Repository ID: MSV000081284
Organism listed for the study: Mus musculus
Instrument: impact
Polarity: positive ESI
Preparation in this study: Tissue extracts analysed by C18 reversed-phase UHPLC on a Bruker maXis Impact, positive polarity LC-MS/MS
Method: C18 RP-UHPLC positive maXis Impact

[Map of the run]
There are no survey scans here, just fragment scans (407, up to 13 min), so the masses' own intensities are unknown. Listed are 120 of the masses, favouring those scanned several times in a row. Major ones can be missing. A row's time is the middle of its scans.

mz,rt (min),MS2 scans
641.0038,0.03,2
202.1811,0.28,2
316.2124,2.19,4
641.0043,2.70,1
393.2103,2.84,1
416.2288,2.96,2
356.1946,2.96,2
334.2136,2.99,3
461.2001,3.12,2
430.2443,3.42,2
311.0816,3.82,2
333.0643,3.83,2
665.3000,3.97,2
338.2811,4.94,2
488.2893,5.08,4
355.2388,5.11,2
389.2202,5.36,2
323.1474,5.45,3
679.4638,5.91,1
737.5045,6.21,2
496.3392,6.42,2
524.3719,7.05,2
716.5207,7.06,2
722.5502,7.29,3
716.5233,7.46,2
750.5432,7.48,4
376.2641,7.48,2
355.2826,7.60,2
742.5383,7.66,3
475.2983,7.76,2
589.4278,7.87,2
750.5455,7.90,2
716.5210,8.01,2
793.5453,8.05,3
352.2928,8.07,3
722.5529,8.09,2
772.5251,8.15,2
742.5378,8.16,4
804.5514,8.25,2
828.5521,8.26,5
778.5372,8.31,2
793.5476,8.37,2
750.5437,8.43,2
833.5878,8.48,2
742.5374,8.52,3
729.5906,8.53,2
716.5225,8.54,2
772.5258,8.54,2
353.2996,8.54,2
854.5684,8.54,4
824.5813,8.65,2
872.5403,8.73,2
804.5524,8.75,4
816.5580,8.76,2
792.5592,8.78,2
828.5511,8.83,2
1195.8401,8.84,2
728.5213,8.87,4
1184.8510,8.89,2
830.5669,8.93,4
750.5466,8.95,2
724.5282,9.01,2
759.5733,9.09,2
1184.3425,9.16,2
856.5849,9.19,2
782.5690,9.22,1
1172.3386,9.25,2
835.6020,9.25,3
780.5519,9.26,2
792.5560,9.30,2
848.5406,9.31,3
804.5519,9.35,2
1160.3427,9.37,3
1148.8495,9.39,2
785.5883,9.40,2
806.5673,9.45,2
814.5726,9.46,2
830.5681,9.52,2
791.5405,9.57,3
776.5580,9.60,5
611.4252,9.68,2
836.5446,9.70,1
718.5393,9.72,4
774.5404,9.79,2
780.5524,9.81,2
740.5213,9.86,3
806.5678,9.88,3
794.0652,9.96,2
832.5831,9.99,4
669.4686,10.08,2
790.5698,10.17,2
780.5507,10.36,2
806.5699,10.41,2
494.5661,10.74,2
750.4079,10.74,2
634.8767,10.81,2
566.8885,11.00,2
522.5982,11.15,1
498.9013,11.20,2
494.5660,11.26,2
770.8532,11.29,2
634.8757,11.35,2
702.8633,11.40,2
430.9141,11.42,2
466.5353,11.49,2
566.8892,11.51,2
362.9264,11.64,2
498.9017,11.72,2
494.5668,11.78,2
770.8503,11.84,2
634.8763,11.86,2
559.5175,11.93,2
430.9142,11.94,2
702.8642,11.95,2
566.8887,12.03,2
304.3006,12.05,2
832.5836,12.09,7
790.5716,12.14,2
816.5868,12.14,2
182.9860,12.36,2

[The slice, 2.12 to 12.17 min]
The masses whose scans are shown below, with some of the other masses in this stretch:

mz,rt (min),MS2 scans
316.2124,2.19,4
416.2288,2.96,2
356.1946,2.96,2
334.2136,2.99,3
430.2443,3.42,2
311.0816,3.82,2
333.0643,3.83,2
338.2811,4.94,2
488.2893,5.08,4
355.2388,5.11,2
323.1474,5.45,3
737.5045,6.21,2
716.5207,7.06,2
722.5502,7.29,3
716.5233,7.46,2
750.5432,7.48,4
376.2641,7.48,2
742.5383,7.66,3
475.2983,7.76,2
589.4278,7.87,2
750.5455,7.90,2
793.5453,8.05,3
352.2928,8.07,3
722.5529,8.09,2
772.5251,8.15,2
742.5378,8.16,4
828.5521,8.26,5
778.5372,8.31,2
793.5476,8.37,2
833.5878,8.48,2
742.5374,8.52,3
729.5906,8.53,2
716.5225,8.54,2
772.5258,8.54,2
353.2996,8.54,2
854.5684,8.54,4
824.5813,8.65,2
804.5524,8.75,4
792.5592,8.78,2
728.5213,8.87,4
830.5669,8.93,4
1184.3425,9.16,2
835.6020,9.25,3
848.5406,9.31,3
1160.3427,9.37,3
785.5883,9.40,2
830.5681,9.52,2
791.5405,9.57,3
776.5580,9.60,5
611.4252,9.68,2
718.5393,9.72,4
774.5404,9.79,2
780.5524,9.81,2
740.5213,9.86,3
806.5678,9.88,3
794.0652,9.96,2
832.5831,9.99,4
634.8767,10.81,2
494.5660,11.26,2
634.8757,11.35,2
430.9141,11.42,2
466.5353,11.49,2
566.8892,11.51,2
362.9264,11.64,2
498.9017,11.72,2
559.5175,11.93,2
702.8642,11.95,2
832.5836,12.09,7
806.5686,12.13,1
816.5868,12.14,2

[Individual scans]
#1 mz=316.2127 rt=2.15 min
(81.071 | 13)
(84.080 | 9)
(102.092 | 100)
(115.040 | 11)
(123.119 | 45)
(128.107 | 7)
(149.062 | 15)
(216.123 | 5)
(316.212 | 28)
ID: Ion C16H30NO5+, likely [M+H]+ of C16H29NO5; structure open. Confidence 0.89. Class: Fatty Acyls.
Peaks: 316.212 = C16H30NO5+ (precursor); 216.123 = C10H18NO4+; 128.107 = C7H14NO+; 115.040 = C5H7O3+; 102.092 = C5H12NO+; 81.071 = C6H9+
Chance of each structure for C16H29NO5 [M+H]+: COC(=O)CCC(=O)OCCN1C(C)(C)CC(O)CC1(C)C, p=0.11; CC1(C)CC(OC(=O)CCCC(=O)O)CC(C)(C)N1CCO (in silico), p=0.03; COC(=O)CCC(=O)OC1CC(C)(C)N(CCO)C(C)(C)C1 (in silico), p=0.03; something else, p=0.83

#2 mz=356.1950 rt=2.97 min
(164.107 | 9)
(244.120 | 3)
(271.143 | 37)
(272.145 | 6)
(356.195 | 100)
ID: Ion C18H27N3NaO3+, likely [M+Na]+ of C18H27N3O3; structure open. Another ion of the same compound would help confirm this. Confidence 0.85.
Peaks: 356.195 = C18H27N3NaO3+ (precursor); 164.107 = C10H14NO+

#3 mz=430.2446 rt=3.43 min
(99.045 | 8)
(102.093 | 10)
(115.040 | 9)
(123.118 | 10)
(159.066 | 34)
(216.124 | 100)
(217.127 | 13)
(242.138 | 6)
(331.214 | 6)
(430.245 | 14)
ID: [M+H]+ of C21H35NO8, probably COC(=O)CCC(=O)OCCN1C(C)(C)CC(OC(=O)CCC(=O)OC)CC1(C)C. Confidence 0.78. Class: Carboxylic acids and derivatives.
Peaks: 430.245 = C21H36NO8+ (precursor); 242.138 = C12H20NO4+; 216.124 = C10H18NO4+; 159.066 = C7H11O4+ from *CCOC(=O)CCC(=O)OC; 115.040 = C5H7O3+ from *C(=O)CCC(=O)OC; 99.045 = C5H7O2+
Chance of each structure for C21H35NO8 [M+H]+: COC(=O)CCC(=O)OCCN1C(C)(C)CC(OC(=O)CCC(=O)OC)CC1(C)C, p=0.78; something else, p=0.22

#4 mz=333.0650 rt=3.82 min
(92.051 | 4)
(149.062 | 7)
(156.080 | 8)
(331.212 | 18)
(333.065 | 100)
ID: Ion formula probably C12H14N4NaO4S+. A better scan would help confirm this.

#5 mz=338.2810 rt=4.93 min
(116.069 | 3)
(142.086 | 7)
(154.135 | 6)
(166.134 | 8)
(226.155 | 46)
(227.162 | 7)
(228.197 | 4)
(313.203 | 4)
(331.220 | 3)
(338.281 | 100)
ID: Ion formula probably C19H36N3O2+. Confidence 0.58.
Peaks: 338.281 = C19H36N3O2+ (precursor); 228.197 = C13H26NO2+; 226.155 = C11H20N3O2+; 166.134 = C9H16N3+; 142.086 = C7H12NO2+

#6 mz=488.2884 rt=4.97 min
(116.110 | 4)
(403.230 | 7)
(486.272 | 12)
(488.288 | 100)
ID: Ion formula probably C28H39N3NaO3+. A better scan would help confirm this.

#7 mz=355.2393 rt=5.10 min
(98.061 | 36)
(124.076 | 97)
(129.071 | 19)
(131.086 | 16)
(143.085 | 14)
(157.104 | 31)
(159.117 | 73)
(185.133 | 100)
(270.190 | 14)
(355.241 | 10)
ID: Ion formula probably C22H31N2O2+. Confidence 0.77.
Peaks: 355.241 = C22H31N2O2+ (precursor); 185.133 = C14H17+; 159.117 = C12H15+; 143.085 = C11H11+; 131.086 = C10H11+; 129.071 = C10H9+; 124.076 = C7H10NO+; 98.061 = C5H8NO+

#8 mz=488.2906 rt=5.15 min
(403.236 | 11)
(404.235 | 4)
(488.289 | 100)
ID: Ion formula probably C28H39N3NaO3+. A better scan would help confirm this. Confidence 0.65.

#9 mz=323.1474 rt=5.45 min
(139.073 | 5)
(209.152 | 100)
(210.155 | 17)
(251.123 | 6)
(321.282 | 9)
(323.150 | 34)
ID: Ion formula probably C15H24NaO6+. A better scan would help confirm this. Confidence 0.89.
Peaks: 323.150 = C15H24NaO6+ (precursor); 209.152 = C11H22NaO2+; 139.073 = C6H12NaO2+

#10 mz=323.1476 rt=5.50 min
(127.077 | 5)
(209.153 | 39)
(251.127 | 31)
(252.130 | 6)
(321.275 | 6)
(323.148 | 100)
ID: Ion formula probably C15H24NaO6+. A better scan would help confirm this. Confidence 0.87.

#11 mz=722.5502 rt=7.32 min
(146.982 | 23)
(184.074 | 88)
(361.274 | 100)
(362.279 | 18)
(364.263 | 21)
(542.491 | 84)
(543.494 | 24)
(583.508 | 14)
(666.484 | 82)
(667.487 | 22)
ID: Neutral losses: C6H12O6 to 542.491.

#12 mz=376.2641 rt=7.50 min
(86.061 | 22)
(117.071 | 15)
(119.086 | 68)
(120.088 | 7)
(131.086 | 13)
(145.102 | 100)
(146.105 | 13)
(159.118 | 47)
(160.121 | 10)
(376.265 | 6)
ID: Ion C26H34NO+, likely [M+H]+ of C26H33NO; structure open. Confidence 0.88.
Peaks: 376.265 = C26H34NO+ (precursor); 159.118 = C12H15+; 145.102 = C11H13+; 131.086 = C10H11+; 119.086 = C9H11+; 117.071 = C9H9+; 86.061 = C4H8NO+

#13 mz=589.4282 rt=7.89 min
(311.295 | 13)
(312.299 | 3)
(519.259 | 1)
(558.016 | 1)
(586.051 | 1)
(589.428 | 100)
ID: Ion formula probably C32H61O9+. A better scan would help confirm this. Confidence 0.67.
Peaks: 589.428 = C32H61O9+ (precursor); 311.295 = C20H39O2+
Chance of each structure for C32H62O10 [M+H-H2O]+: polysorbate 60, CCCCCCCCCCCCCCCCCC(=O)OCCOCC(OCCO)C1OCC(OCCO)C1OCCO, p=0.21; something else, p=0.79

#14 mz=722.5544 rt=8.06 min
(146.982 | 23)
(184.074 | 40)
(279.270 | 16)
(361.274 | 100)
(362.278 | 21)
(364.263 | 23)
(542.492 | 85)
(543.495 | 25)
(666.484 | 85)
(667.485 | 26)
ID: Neutral losses: C6H12O6 to 542.492.

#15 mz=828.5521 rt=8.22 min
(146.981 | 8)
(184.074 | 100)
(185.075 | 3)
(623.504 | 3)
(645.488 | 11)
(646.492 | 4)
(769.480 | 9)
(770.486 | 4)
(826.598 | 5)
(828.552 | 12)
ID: Ion formula probably C46H80NNaO8P+. Confidence 0.89. Class: Glycerophospholipids.
Peaks: 828.552 = C46H80NNaO8P+ (precursor); 769.480 = C43H71NaO8P+ (C3H9N lost)

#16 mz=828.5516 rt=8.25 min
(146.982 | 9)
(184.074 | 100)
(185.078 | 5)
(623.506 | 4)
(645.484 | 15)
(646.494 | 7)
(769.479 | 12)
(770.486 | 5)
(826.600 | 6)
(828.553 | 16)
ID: Ion formula probably C46H80NNaO8P+. Confidence 0.89. Class: Glycerophospholipids.
Peaks: 828.553 = C46H80NNaO8P+ (precursor); 769.479 = C43H71NaO8P+ (C3H9N lost)

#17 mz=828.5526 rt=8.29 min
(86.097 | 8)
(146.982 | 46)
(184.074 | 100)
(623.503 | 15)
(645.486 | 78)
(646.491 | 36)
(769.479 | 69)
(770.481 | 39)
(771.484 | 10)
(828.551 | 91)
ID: Ion formula probably C46H80NNaO8P+. Confidence 0.89. Class: Glycerophospholipids.
Peaks: 828.551 = C46H80NNaO8P+ (precursor); 769.479 = C43H71NaO8P+ (C3H9N lost); 86.097 = C5H12N+

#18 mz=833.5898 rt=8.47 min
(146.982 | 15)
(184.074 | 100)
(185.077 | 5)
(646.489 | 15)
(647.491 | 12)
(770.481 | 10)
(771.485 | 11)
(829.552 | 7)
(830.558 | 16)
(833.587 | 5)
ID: Probably PC 40:7, C48H82NO8P, as [M+H]+. The selected precursor is its M+1 isotope peak. Confidence 0.77.

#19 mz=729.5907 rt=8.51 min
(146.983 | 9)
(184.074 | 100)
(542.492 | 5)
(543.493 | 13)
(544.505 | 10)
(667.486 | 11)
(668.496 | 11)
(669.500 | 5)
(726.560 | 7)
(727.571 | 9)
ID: A weak lead: SM 36:2;O2, C41H81N2O6P, [M+H]+. Confidence 0.61.
Peaks: 543.493 = C33H68O3P+

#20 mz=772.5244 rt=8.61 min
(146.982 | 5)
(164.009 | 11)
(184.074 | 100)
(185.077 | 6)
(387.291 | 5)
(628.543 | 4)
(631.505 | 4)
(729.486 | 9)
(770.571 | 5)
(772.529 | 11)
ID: Composition C43H76NNaO7P+; not identified further. Confidence 0.93. Class: Glycerophospholipids. Another ion of the same compound would help confirm this.
Peaks: 772.529 = C43H76NNaO7P+ (precursor); 729.486 = C41H71NaO7P+ (C2H5N lost); 387.291 = C25H39O3+; 164.009 = C2H8NNaO4P+

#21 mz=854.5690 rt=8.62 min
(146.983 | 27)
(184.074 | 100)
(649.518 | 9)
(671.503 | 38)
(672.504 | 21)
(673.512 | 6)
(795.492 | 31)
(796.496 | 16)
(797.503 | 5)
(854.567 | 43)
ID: Composition C48H82NNaO8P+; not identified further. Confidence 0.97. Class: Glycerophospholipids.
Peaks: 854.567 = C48H82NNaO8P+ (precursor); 795.492 = C45H73NaO8P+ (C3H9N lost)

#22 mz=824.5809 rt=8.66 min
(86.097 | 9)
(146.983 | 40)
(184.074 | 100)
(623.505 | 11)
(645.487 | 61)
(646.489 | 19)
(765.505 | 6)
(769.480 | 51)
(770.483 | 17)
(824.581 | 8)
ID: Ion C46H83NO9P+, likely [M+H]+ of C46H82NO9P; structure open. Confidence 0.90. Class: Glycerophospholipids.
Peaks: 824.581 = C46H83NO9P+ (precursor); 765.505 = C43H74O9P+ (C3H9N lost); 86.097 = C5H12N+

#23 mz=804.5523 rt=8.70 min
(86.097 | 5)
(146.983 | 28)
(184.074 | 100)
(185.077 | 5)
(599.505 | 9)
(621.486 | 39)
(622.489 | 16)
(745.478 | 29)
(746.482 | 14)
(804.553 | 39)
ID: Composition C44H80NNaO8P+; not identified further. Confidence 0.98. Class: Glycerophospholipids.
Peaks: 804.553 = C44H80NNaO8P+ (precursor); 745.478 = C41H71NaO8P+ (C3H9N lost); 86.097 = C5H12N+

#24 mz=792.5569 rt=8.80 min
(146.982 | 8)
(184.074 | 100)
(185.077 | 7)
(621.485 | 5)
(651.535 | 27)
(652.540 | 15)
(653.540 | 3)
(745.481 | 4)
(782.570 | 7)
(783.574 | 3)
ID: Composition C45H79NO8P+; not identified further. Confidence 0.97. Class: Glycerophospholipids.
Peaks: 651.535 = C43H71O4+

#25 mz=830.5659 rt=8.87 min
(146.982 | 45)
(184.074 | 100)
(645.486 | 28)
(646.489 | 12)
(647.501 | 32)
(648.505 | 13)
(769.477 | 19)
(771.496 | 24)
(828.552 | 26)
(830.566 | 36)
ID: Composition C46H82NNaO8P+; not identified further. Confidence 0.94. Class: Glycerophospholipids.
Peaks: 830.566 = C46H82NNaO8P+ (precursor); 771.496 = C43H73NaO8P+ (C3H9N lost)

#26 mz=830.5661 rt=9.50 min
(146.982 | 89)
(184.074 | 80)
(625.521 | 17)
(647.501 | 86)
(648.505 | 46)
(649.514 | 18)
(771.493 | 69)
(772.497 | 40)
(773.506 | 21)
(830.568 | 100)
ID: Composition C46H82NNaO8P+; not identified further. Confidence 0.94. Class: Glycerophospholipids.
Peaks: 830.568 = C46H82NNaO8P+ (precursor); 773.506 = C43H75NaO8P+ (C3H7N lost); 771.493 = C43H73NaO8P+ (C3H9N lost)

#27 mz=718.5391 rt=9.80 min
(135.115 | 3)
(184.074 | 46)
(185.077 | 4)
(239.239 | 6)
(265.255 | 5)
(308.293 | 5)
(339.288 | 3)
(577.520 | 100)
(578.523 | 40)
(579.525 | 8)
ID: Composition C39H77NO8P+; not identified further. Confidence 1.00. Class: Glycerophospholipids.
Peaks: 577.520 = C37H69O4+; 308.293 = C20H38NO+; 239.239 = C16H31O+

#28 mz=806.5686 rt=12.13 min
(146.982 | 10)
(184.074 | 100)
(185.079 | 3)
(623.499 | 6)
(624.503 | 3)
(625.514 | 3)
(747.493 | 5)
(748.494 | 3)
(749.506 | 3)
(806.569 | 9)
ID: Ion C46H81NO8P+, likely [M+H]+ of C46H80NO8P; structure open. Confidence 0.95. Class: Glycerophospholipids.
Peaks: 806.569 = C46H81NO8P+ (precursor); 747.493 = C43H72O8P+ (C3H9N lost)

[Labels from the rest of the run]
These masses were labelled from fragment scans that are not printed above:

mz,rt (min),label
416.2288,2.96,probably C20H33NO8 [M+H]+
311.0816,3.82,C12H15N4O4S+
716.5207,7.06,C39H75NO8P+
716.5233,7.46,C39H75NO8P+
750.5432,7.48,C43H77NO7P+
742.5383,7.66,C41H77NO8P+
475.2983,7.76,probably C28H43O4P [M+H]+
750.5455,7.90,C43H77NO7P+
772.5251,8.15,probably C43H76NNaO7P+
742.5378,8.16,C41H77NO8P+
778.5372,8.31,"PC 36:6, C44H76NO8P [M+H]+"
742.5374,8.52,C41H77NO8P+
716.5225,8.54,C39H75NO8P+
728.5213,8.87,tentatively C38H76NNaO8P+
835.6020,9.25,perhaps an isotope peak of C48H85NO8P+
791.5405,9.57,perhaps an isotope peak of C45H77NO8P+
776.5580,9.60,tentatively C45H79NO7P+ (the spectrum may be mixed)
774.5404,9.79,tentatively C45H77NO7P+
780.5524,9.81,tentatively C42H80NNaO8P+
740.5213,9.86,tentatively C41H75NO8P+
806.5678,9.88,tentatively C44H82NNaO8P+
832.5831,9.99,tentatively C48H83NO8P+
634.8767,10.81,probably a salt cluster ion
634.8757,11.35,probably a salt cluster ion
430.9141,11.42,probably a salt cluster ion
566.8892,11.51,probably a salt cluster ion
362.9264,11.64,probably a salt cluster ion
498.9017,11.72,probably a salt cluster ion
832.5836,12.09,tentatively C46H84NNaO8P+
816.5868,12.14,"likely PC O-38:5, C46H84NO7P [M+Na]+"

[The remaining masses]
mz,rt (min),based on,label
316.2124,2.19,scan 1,probably C16H29NO5 [M+H]+
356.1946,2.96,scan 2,probably C18H27N3O3 [M+Na]+
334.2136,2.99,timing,probably [M+H]+ of the molecule that gives 356.1946 (C18H27N3O3)
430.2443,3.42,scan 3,"likely COC(=O)CCC(=O)OCCN1C(C)(C)CC(OC(=O)CCC(=O)OC)CC1(C)C, C21H35NO8 [M+H]+, usually a lab contaminant"
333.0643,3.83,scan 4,tentatively C12H14N4NaO4S+
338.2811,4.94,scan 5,tentatively C19H36N3O2+
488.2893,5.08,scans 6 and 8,tentatively C28H39N3NaO3+
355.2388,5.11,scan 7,tentatively C22H31N2O2+
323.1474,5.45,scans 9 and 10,tentatively C15H24NaO6+
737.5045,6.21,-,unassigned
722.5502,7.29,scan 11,unassigned
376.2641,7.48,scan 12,probably C26H33NO [M+H]+
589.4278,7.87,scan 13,tentatively C32H61O9+
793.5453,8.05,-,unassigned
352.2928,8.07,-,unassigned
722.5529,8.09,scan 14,unassigned
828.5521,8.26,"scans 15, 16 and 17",tentatively C46H80NNaO8P+
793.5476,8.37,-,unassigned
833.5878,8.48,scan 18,perhaps an isotope peak of C48H83NO8P+
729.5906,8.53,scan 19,"tentatively SM 36:2;O2, C41H81N2O6P [M+H]+"
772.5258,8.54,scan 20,probably C43H76NNaO7P+
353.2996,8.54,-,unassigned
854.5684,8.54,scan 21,C48H82NNaO8P+
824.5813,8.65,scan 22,probably C46H82NO9P [M+H]+
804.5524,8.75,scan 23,C44H80NNaO8P+
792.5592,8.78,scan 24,C45H79NO8P+
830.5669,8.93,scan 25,C46H82NNaO8P+
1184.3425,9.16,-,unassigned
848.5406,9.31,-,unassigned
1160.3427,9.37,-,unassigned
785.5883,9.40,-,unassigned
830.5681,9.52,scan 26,C46H82NNaO8P+
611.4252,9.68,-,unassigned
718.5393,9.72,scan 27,C39H77NO8P+
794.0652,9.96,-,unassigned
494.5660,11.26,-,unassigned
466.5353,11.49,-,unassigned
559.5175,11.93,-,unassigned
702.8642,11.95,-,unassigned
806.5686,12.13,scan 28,probably C46H80NO8P [M+H]+

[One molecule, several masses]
- At 2.96 min, 2 masses probably come from one molecule, C18H27N3O3: 356.1946 [M+Na]+ and 334.2136 [M+H]+.